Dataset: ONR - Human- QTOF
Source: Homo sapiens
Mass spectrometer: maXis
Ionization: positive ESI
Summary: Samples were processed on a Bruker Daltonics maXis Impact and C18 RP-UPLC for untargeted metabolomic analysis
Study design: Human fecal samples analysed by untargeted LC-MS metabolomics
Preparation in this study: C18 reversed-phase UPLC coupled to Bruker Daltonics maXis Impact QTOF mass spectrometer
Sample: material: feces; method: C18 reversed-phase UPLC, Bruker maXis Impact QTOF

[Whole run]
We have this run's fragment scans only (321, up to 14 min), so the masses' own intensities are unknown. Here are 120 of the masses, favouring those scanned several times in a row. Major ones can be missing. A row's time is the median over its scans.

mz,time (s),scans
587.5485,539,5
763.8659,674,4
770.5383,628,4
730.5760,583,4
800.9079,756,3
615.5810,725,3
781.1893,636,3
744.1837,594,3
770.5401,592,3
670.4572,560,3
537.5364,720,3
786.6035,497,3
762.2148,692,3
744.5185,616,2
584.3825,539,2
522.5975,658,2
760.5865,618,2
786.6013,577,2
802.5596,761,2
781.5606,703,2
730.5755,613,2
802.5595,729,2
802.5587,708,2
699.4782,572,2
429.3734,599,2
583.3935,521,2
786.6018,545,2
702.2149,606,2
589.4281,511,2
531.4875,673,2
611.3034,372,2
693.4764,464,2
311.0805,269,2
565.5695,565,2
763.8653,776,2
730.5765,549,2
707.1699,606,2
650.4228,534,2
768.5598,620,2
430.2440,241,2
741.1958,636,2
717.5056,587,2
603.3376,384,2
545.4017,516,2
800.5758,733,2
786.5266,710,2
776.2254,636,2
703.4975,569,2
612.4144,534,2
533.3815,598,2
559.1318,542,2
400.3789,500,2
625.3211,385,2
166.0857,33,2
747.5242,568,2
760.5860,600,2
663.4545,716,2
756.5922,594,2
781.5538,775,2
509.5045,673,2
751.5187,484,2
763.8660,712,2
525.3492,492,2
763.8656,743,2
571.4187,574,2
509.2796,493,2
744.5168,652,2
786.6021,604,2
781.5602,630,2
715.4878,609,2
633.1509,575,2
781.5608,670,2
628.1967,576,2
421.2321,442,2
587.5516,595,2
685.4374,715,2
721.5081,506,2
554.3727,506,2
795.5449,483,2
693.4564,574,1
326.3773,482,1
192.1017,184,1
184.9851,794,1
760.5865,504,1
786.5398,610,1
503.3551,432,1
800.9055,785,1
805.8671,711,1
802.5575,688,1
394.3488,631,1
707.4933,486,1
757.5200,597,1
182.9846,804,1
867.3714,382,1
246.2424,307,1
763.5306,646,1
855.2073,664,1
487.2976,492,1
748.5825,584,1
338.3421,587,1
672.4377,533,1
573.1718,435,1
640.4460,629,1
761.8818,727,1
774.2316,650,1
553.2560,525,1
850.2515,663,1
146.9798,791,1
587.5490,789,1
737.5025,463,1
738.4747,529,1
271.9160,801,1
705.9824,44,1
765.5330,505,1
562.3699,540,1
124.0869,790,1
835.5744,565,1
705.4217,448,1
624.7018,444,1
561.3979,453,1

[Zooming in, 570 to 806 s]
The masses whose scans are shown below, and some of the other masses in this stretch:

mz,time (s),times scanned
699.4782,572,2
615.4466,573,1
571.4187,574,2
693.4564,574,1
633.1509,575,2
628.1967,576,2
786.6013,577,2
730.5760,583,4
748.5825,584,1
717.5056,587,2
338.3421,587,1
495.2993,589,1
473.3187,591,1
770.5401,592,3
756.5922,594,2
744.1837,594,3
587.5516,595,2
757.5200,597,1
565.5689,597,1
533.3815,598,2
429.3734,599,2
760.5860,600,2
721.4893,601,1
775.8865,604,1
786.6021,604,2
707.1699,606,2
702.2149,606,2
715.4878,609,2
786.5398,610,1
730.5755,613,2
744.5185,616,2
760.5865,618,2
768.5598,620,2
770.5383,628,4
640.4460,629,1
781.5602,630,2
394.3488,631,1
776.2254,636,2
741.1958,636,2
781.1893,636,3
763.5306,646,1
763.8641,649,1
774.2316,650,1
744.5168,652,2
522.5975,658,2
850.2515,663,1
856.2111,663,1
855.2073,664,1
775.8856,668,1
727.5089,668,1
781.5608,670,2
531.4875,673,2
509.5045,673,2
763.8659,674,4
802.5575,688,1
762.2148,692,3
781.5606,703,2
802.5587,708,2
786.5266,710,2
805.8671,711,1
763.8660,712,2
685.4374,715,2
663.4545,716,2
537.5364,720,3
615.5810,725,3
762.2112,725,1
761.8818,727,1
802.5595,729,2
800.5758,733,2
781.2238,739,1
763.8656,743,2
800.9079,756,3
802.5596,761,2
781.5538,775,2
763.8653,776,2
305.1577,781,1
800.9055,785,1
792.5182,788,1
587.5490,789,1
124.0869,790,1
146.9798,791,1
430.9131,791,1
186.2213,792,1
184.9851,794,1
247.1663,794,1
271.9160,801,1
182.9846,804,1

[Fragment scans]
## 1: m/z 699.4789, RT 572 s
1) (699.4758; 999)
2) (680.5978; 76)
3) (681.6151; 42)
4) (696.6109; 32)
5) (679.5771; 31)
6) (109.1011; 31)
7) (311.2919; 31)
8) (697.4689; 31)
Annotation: Best ion formula, uncertain: C40H68NaO8+. A better scan would help confirm this.

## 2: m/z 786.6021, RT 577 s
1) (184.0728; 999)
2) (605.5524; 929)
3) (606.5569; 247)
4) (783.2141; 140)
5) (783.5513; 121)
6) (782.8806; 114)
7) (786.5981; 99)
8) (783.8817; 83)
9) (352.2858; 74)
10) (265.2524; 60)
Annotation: Tentatively the lipid PC 36:2 (C44H85NO8P, [M]+).
Peak formulas, by exact mass: 786.5981: C44H85NO8P+ (precursor); 605.5524: C39H73O4+ (C5H12NO4P lost); 352.2858: C21H38NO3+; 265.2524: C18H33O+; 184.0728: C5H15NO4P+

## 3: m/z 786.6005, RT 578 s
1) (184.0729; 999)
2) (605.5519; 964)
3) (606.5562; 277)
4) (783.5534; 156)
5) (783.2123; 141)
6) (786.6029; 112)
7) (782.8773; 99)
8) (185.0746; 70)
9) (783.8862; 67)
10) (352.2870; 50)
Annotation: Level 3: PC 36:2 | C44H84NO8P | [M+H]+. Sum composition; the individual chains are not resolved.
Peak formulas, by exact mass: 786.6029: C44H85NO8P+ (precursor); 605.5519: C39H73O4+ (C5H12NO4P lost); 352.2870: C21H38NO3+; 184.0729: C5H15NO4P+

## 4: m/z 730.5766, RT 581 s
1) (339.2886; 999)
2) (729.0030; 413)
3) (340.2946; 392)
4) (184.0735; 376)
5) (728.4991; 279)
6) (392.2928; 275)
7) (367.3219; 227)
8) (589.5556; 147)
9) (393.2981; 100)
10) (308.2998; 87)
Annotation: Composition C41H81NO7P+; not identified further. Likely class: Glycerophospholipids.
Peak formulas, by exact mass: 589.5556: C39H73O3+ (C2H8NO4P lost); 367.3219: C23H43O3+; 339.2886: C21H39O3+; 184.0735: C5H15NO4P+

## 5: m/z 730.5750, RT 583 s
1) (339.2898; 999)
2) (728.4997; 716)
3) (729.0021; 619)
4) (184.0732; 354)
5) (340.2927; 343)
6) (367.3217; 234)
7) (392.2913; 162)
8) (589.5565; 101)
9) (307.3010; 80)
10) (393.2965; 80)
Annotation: Composition C41H81NO7P+; not identified further. Likely class: Glycerophospholipids.
Peak formulas, by exact mass: 589.5565: C39H73O3+ (C2H8NO4P lost); 392.2913: C20H43NO4P+; 367.3217: C23H43O3+; 339.2898: C21H39O3+; 307.3010: C21H39O+; 184.0732: C5H15NO4P+

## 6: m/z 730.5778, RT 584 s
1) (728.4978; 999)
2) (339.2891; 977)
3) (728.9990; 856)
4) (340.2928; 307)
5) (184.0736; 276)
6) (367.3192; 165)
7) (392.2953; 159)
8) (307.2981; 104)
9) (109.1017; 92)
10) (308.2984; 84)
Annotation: Composition C41H81NO7P+; not identified further. Much of the strong signal is not assigned to this ion.

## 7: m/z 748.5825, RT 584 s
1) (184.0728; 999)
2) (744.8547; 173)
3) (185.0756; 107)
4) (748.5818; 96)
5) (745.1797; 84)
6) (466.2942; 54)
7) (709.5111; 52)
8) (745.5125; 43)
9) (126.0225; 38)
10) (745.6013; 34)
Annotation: Level 3: PC 33:0 | C41H82NO8P | [M+H]+.
Peak formulas, by exact mass: 748.5818: C41H83NO8P+ (precursor); 466.2942: C22H45NO7P+; 184.0728: C5H15NO4P+

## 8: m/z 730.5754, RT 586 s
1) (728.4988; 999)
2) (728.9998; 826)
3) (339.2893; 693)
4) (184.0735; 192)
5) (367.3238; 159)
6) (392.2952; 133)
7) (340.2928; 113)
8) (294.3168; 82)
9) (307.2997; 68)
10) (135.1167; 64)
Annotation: Composition C41H81NO7P+; not identified further. Much of the strong signal is not assigned to this ion.

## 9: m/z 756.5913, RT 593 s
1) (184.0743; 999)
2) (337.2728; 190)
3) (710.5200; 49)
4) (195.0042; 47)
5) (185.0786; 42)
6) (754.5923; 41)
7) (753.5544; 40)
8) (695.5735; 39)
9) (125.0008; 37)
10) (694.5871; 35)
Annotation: Precursor ion composition C43H83NO7P+; no structure assigned.
Peak formulas, by exact mass: 337.2728: C21H37O3+; 195.0042: C5H8O6P+; 184.0743: C5H15NO4P+

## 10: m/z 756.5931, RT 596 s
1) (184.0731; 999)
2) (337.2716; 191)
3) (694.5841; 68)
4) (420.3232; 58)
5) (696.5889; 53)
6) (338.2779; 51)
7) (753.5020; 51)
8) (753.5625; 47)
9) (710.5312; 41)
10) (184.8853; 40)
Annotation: Precursor ion composition C43H83NO7P+; no structure assigned.
Peak formulas, by exact mass: 420.3232: C22H47NO4P+; 337.2716: C21H37O3+; 184.0731: C5H15NO4P+

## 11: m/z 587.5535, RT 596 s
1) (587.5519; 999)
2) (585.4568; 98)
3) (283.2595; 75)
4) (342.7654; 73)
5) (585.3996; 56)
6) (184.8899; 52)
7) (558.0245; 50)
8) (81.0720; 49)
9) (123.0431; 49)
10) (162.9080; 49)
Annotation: Composition C36H72N2NaO2+; not identified further. This ion alone may not settle the call.

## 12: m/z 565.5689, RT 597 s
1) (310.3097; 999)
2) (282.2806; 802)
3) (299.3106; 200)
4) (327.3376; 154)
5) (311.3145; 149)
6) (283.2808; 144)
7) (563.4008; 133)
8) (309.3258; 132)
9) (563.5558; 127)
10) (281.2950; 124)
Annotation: [M+H]+ of C36H72N2O2; probably N-[2-(hexadecanoylamino)ethyl]octadecanamide, CCCCCCCCCCCCCCCCCC(=O)NCCNC(=O)CCCCCCCCCCCCCCC or a near isomer.
Peak formulas, by exact mass: 327.3376: C20H43N2O+; 310.3097: C20H40NO+; 309.3258: C20H41N2+; 282.2806: C18H36NO+; 281.2950: C18H37N2+

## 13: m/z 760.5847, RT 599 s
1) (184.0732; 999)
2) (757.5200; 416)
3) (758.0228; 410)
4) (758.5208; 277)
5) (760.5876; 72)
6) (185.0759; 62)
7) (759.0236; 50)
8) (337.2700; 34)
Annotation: Lipid: PC 34:1 (C42H82NO8P, [M+H]+).
Peak formulas, by exact mass: 760.5876: C42H83NO8P+ (precursor); 184.0732: C5H15NO4P+

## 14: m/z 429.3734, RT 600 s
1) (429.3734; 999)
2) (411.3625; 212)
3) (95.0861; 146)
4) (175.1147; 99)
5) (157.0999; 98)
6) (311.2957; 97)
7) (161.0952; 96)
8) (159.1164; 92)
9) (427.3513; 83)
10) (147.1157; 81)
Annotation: C29H49O2+; most likely C29H48O2 as [M+H]+. No structure assigned. Likely class: Steroids and steroid derivatives.
Peak formulas, by exact mass: 429.3734: C29H49O2+ (precursor); 411.3625: C29H47O+ (H2O lost); 311.2957: C20H39O2+ (C9H10 lost); 161.0952: C11H13O+; 159.1164: C12H15+; 147.1157: C11H15+; 95.0861: C7H11+
Candidates for C29H48O2 [M+H]+, with the chance of each: CCC(CCC(C)C1CCC2C3C(=O)C=C4CC(O)CCC4(C)C3CCC12C)C(C)C (20%); Stigmastane-3,6-dione, CCC(CCC(C)C1CCC2C3CC(=O)C4CC(=O)CCC4(C)C3CCC12C)C(C)C (14%); 1alpha-Hydroxyvitamin D5, C=C1C(=CC=C2CCCC3(C)C2CCC3C(C)CCC(CC)C(C)C)CC(O)CC1O (9%); CC(=O)C1C=C2CC(O)CCC2(C)C2CCC3(C)C(C(C)CCCC(C)C)CCC3C12 (8%); CCC(CCC(C)C1CCC2C3C(C=O)=C4CC(O)CCC4(C)C3CCC12C)C(C)C (8%); other (41%)

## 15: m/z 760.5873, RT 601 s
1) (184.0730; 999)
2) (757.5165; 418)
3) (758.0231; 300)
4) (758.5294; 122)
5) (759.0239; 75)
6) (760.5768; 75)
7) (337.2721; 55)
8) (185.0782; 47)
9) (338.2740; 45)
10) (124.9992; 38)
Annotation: phosphatidylcholine; PC 34:1; C42H82NO8P; [M+H]+. Only the total of carbons and double bonds is known.
Peak formulas, by exact mass: 760.5768: C42H83NO8P+ (precursor); 337.2721: C21H37O3+; 184.0730: C5H15NO4P+

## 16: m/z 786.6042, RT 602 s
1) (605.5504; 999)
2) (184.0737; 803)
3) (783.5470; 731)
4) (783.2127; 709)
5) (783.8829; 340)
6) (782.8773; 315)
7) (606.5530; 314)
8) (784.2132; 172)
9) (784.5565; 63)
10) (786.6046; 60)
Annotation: PC 36:2, C44H84NO8P, [M+H]+; phosphatidylcholine by its class-specific fragments.
Peak formulas, by exact mass: 786.6046: C44H85NO8P+ (precursor); 605.5504: C39H73O4+ (C5H12NO4P lost); 184.0737: C5H15NO4P+

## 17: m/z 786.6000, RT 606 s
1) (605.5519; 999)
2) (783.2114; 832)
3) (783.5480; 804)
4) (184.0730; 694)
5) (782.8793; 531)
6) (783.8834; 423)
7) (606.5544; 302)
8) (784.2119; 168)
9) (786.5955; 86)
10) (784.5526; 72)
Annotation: Tentatively the lipid PC 36:2 (C44H85NO8P, [M]+). Much of the strong signal is not assigned to this ion.

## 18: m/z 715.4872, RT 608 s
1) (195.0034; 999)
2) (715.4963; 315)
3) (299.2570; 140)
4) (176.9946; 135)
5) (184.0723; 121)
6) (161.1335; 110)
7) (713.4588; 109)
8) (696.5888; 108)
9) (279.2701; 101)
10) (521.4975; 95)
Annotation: C37H73NaO9P+; most likely C37H73O9P as [M+Na]+. No structure assigned. Likely class: Glycerophospholipids.
Peak formulas, by exact mass: 715.4963: C37H73NaO9P+ (precursor); 299.2570: C18H35O3+; 279.2701: C19H35O+; 195.0034: C3H9NaO6P+; 161.1335: C12H17+

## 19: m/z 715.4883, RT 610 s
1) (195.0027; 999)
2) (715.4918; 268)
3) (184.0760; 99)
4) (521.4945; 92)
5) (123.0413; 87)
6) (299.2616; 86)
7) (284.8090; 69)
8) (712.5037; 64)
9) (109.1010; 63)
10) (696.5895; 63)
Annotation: Best ion formula, uncertain: C37H73NaO9P+.
Peak formulas, by exact mass: 715.4918: C37H73NaO9P+ (precursor); 195.0027: C3H9NaO6P+; 123.0413: C5H8NaO2+; 109.1010: C8H13+

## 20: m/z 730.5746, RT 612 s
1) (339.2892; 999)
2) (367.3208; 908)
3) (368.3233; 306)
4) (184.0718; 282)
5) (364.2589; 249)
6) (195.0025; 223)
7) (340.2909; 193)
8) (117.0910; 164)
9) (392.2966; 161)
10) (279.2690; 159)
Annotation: Composition C41H81NO7P+; not identified further. Likely class: Glycerophospholipids.
Peak formulas, by exact mass: 392.2966: C27H38NO+; 367.3208: C23H43O3+; 364.2589: C18H39NO4P+; 339.2892: C21H39O3+; 279.2690: C19H35O+; 117.0910: C6H13O2+

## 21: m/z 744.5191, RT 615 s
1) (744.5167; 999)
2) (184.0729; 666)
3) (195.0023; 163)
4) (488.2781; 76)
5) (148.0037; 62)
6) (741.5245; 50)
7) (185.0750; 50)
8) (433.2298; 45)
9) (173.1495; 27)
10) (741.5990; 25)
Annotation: Best ion formula, uncertain: C40H75NO9P+.
Peak formulas, by exact mass: 744.5167: C40H75NO9P+ (precursor); 488.2781: C24H43NO7P+; 184.0729: C5H15NO4P+

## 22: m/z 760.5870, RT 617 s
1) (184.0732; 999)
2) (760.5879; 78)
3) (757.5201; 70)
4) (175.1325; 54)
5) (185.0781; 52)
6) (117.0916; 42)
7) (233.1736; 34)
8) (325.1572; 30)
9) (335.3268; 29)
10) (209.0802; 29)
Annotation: Level 3: PC 34:1 | C42H82NO8P | [M+H]+.
Peak formulas, by exact mass: 760.5879: C42H83NO8P+ (precursor); 184.0732: C5H15NO4P+; 175.1325: C9H19O3+; 117.0916: C6H13O2+

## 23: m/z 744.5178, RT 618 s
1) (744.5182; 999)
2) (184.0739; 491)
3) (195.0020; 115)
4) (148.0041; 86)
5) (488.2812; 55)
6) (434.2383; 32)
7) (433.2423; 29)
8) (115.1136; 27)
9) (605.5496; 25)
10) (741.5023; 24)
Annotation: Best ion formula, uncertain: C40H75NO9P+.
Peak formulas, by exact mass: 744.5182: C40H75NO9P+ (precursor); 605.5496: C39H73O4+ (CH2NO5P lost); 488.2812: C24H43NO7P+; 184.0739: C5H15NO4P+

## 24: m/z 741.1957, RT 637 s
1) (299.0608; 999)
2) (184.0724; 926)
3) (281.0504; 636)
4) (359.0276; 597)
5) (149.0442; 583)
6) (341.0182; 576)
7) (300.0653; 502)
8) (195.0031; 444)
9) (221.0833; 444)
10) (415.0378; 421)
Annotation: Unknown.

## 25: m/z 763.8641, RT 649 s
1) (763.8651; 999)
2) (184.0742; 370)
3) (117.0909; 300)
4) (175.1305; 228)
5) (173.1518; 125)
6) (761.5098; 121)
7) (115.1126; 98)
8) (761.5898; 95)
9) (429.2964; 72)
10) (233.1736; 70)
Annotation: Small ions: 115.1126 C7H15O+.

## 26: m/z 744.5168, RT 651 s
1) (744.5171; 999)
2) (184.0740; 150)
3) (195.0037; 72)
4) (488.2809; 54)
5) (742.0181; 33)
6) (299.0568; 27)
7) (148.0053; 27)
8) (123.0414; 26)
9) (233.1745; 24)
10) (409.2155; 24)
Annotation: Probably PC 32:3;O, C40H74NO9P, as [M+H]+.
Peak formulas, by exact mass: 744.5171: C40H75NO9P+ (precursor); 488.2809: C24H43NO7P+; 233.1745: C12H25O4+; 184.0740: C5H15NO4P+

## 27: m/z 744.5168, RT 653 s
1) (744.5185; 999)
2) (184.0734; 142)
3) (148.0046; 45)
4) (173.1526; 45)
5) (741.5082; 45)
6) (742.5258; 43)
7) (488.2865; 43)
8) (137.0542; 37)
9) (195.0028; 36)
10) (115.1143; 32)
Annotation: Probably PC 32:3;O, C40H74NO9P, as [M+H]+.

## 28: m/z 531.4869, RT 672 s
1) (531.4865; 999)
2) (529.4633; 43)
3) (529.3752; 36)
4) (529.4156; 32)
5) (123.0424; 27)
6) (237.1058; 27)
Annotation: Composition C32H64N2NaO2+; not identified further. This ion alone may not settle the call.

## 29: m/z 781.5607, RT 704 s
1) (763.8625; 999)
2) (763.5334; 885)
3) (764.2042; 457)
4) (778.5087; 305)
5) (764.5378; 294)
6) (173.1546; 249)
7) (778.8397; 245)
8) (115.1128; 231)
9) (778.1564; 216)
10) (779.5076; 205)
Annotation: Small ions: 173.1546 C10H21O2+, 115.1128 C7H15O+.

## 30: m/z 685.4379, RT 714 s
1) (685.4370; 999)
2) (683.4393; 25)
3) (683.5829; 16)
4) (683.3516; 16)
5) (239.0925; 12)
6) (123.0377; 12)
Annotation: Composition C42H63NaO4P+; not identified further. This ion alone may not settle the call.

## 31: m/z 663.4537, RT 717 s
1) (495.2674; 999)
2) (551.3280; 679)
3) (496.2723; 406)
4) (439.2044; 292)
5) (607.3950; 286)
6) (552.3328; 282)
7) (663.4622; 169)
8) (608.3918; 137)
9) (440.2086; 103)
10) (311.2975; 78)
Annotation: Neutral formula C42H63O4P ([M+H]+); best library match Tris(2,4-di-tert-butylphenyl)phosphate, SMILES CC(C)(C)c1ccc(OP(=O)(Oc2ccc(C(C)(C)C)cc2C(C)(C)C)Oc2ccc(C(C)(C)C)cc2C(C)(C)C)c(C(C)(C)C)c1.
Peak formulas, by exact mass: 607.3950: C38H56O4P+ (C4H8 lost); 551.3280: C34H48O4P+ (C8H16 lost); 495.2674: C30H40O4P+ (C12H24 lost); 439.2044: C26H32O4P+

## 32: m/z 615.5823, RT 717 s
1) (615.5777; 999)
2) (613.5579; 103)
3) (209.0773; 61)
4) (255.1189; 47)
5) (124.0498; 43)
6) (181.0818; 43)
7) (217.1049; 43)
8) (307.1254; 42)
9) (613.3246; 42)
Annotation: Likely inorganic or metal-containing ion. A better scan would help confirm this.

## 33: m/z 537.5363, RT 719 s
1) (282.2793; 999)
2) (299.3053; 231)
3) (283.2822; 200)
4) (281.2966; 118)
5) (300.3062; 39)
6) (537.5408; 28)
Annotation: Tentatively N-[2-(hexadecanoylamino)ethyl]hexadecanamide, CCCCCCCCCCCCCCCC(=O)NCCNC(=O)CCCCCCCCCCCCCCC or a related isomer (C34H68N2O2, [M+H]+). Likely class: Fatty Acyls.
Peak formulas, by exact mass: 537.5408: C34H69N2O2+ (precursor); 299.3053: C18H39N2O+; 282.2793: C18H36NO+; 281.2966: C18H37N2+

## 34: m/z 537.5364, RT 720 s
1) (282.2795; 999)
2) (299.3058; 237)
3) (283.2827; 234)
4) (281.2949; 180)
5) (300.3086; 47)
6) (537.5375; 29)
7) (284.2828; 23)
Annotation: Tentatively N-[2-(hexadecanoylamino)ethyl]hexadecanamide, CCCCCCCCCCCCCCCC(=O)NCCNC(=O)CCCCCCCCCCCCCCC or a related isomer (C34H68N2O2, [M+H]+). Likely class: Fatty Acyls.
Peak formulas, by exact mass: 537.5375: C34H69N2O2+ (precursor); 299.3058: C18H39N2O+; 282.2795: C18H36NO+; 281.2949: C18H37N2+

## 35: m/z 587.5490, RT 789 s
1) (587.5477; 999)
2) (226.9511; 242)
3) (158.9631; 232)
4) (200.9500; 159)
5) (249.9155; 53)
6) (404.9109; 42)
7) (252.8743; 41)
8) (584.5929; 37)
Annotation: Likely inorganic or metal-containing ion.

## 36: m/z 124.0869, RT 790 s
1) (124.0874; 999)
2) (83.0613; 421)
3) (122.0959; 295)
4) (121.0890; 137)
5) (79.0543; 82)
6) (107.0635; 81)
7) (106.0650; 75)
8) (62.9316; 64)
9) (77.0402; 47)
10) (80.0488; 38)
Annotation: Composition C6H10N3+; not identified further.

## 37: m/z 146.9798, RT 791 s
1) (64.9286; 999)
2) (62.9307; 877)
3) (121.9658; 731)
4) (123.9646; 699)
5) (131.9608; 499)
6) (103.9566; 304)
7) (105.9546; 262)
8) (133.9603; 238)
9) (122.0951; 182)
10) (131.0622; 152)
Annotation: Likely inorganic or metal-containing ion.

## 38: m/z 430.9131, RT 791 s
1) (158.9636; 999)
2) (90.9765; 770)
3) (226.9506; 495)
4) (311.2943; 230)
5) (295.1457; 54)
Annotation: Likely salt cluster ion.

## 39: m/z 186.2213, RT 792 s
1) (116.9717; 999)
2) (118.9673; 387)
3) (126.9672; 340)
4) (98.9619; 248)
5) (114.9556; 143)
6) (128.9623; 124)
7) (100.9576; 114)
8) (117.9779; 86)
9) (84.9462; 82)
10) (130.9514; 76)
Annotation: Best ion formula, uncertain: C12H28N+. This spectrum alone may not be enough to confirm it. Much of the strong signal is not assigned to this ion.

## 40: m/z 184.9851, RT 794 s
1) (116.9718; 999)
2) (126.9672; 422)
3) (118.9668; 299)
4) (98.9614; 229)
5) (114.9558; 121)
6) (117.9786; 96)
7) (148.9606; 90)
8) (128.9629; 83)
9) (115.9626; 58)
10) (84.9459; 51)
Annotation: Likely inorganic or metal-containing ion.

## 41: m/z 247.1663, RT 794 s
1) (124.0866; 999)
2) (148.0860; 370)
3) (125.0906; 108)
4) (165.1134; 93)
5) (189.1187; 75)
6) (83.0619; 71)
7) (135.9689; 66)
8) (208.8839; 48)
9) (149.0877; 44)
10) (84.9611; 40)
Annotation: Best ion formula, uncertain: C12H19N6+.
Peak formulas, by exact mass: 165.1134: C8H13N4+ (C4H6N2 lost); 148.0860: C8H10N3+ (C4H9N3 lost); 124.0866: C6H10N3+ (C6H9N3 lost)

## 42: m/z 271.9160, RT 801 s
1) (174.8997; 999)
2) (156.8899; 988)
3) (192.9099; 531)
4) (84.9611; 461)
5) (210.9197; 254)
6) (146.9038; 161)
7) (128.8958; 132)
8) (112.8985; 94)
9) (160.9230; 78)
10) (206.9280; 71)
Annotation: Likely inorganic or metal-containing ion.

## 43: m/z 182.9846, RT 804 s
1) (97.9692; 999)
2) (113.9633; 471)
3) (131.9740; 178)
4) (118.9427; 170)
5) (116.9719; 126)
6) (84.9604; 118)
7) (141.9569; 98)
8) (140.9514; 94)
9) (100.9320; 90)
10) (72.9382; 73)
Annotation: Likely inorganic or metal-containing ion.

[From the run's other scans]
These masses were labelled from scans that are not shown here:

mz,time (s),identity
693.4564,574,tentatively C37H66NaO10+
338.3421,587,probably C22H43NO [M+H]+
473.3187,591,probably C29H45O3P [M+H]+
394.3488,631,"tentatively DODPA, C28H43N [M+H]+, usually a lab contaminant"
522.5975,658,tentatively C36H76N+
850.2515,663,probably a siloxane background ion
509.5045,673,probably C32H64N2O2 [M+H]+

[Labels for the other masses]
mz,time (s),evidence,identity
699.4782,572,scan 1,tentatively C40H68NaO8+
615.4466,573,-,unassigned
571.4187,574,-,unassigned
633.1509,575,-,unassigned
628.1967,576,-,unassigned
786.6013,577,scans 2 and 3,"PC 36:2, C44H84NO8P [M+H]+"
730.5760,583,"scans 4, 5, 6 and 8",C41H81NO7P+
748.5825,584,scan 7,"PC 33:0, C41H82NO8P [M+H]+"
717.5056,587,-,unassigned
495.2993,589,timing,probably [M+Na]+ of the molecule that gives 473.3187 (C29H45O3P)
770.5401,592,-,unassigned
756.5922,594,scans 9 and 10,C43H83NO7P+
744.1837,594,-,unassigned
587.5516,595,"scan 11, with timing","probably [M+Na]+ of the molecule that gives 565.5689 (likely N-[2-(hexadecanoylamino)ethyl]octadecanamide or an isomer), usually a lab contaminant"
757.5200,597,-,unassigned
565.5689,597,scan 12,"likely N-[2-(hexadecanoylamino)ethyl]octadecanamide or an isomer, C36H72N2O2 [M+H]+, usually a lab contaminant"
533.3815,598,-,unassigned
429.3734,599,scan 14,probably C29H48O2 [M+H]+
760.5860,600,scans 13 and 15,"PC 34:1, C42H82NO8P [M+H]+"
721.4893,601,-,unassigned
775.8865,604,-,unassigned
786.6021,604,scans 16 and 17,"PC 36:2, C44H84NO8P [M+H]+"
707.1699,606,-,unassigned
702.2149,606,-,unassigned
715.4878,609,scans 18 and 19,probably C37H73O9P [M+Na]+
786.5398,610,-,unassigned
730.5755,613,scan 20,C41H81NO7P+
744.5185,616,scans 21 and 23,tentatively C40H75NO9P+
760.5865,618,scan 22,"PC 34:1, C42H82NO8P [M+H]+"
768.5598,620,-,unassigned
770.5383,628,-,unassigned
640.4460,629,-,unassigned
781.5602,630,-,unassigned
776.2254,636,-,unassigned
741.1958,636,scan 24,unassigned
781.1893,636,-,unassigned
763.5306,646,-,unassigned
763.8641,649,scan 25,unassigned
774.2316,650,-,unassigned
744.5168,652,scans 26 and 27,"likely PC 32:3;O, C40H74NO9P [M+H]+"
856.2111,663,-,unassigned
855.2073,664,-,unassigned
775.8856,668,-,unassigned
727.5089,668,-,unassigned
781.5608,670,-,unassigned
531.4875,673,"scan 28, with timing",probably [M+Na]+ of the molecule that gives 509.5045 (C32H64N2O2)
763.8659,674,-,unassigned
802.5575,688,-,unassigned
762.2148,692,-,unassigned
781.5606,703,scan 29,unassigned
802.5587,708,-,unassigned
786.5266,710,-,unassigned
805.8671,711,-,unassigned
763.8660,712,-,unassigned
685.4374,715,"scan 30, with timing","probably [M+Na]+ of the molecule that gives 663.4545 (putatively Tris(2,4-di-tert-butylphenyl)phosphate), usually a lab contaminant"
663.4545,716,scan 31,"putatively Tris(2,4-di-tert-butylphenyl)phosphate, C42H63O4P [M+H]+, usually a lab contaminant"
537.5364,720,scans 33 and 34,"tentatively N-[2-(hexadecanoylamino)ethyl]hexadecanamide or an isomer, C34H68N2O2 [M+H]+, usually a lab contaminant"
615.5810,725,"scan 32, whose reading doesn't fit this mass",unassigned
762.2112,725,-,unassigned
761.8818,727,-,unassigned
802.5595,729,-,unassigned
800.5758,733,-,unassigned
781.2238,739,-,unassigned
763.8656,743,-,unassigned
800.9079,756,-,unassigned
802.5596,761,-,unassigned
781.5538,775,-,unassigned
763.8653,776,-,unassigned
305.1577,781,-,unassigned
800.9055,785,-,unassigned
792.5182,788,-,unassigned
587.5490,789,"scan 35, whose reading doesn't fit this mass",unassigned
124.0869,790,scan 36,probably C6H10N3+
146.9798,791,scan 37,probably an inorganic or metal-containing ion
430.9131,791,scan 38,probably a salt cluster ion
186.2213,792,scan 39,tentatively C12H28N+ (the spectrum may be mixed)
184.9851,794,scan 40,probably an inorganic or metal-containing ion
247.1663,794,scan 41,tentatively C12H19N6+
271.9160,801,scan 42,probably an inorganic or metal-containing ion
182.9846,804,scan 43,probably an inorganic or metal-containing ion

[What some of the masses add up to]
- At 591 s, 2 masses probably come from one molecule, C29H45O3P: 473.3187 [M+H]+ and 495.2993 [M+Na]+.
- At 597 s, 2 masses probably come from one molecule, likely N-[2-(hexadecanoylamino)ethyl]octadecanamide or an isomer (C36H72N2O2), usually a lab contaminant: 565.5689 [M+H]+ and 587.5516 [M+Na]+.
- At 673 s, 2 masses probably come from one molecule, C32H64N2O2: 509.5045 [M+H]+ and 531.4875 [M+Na]+.
- At 716 s, 2 masses probably come from one molecule, putatively Tris(2,4-di-tert-butylphenyl)phosphate (C42H63O4P), usually a lab contaminant: 663.4545 [M+H]+ and 685.4374 [M+Na]+.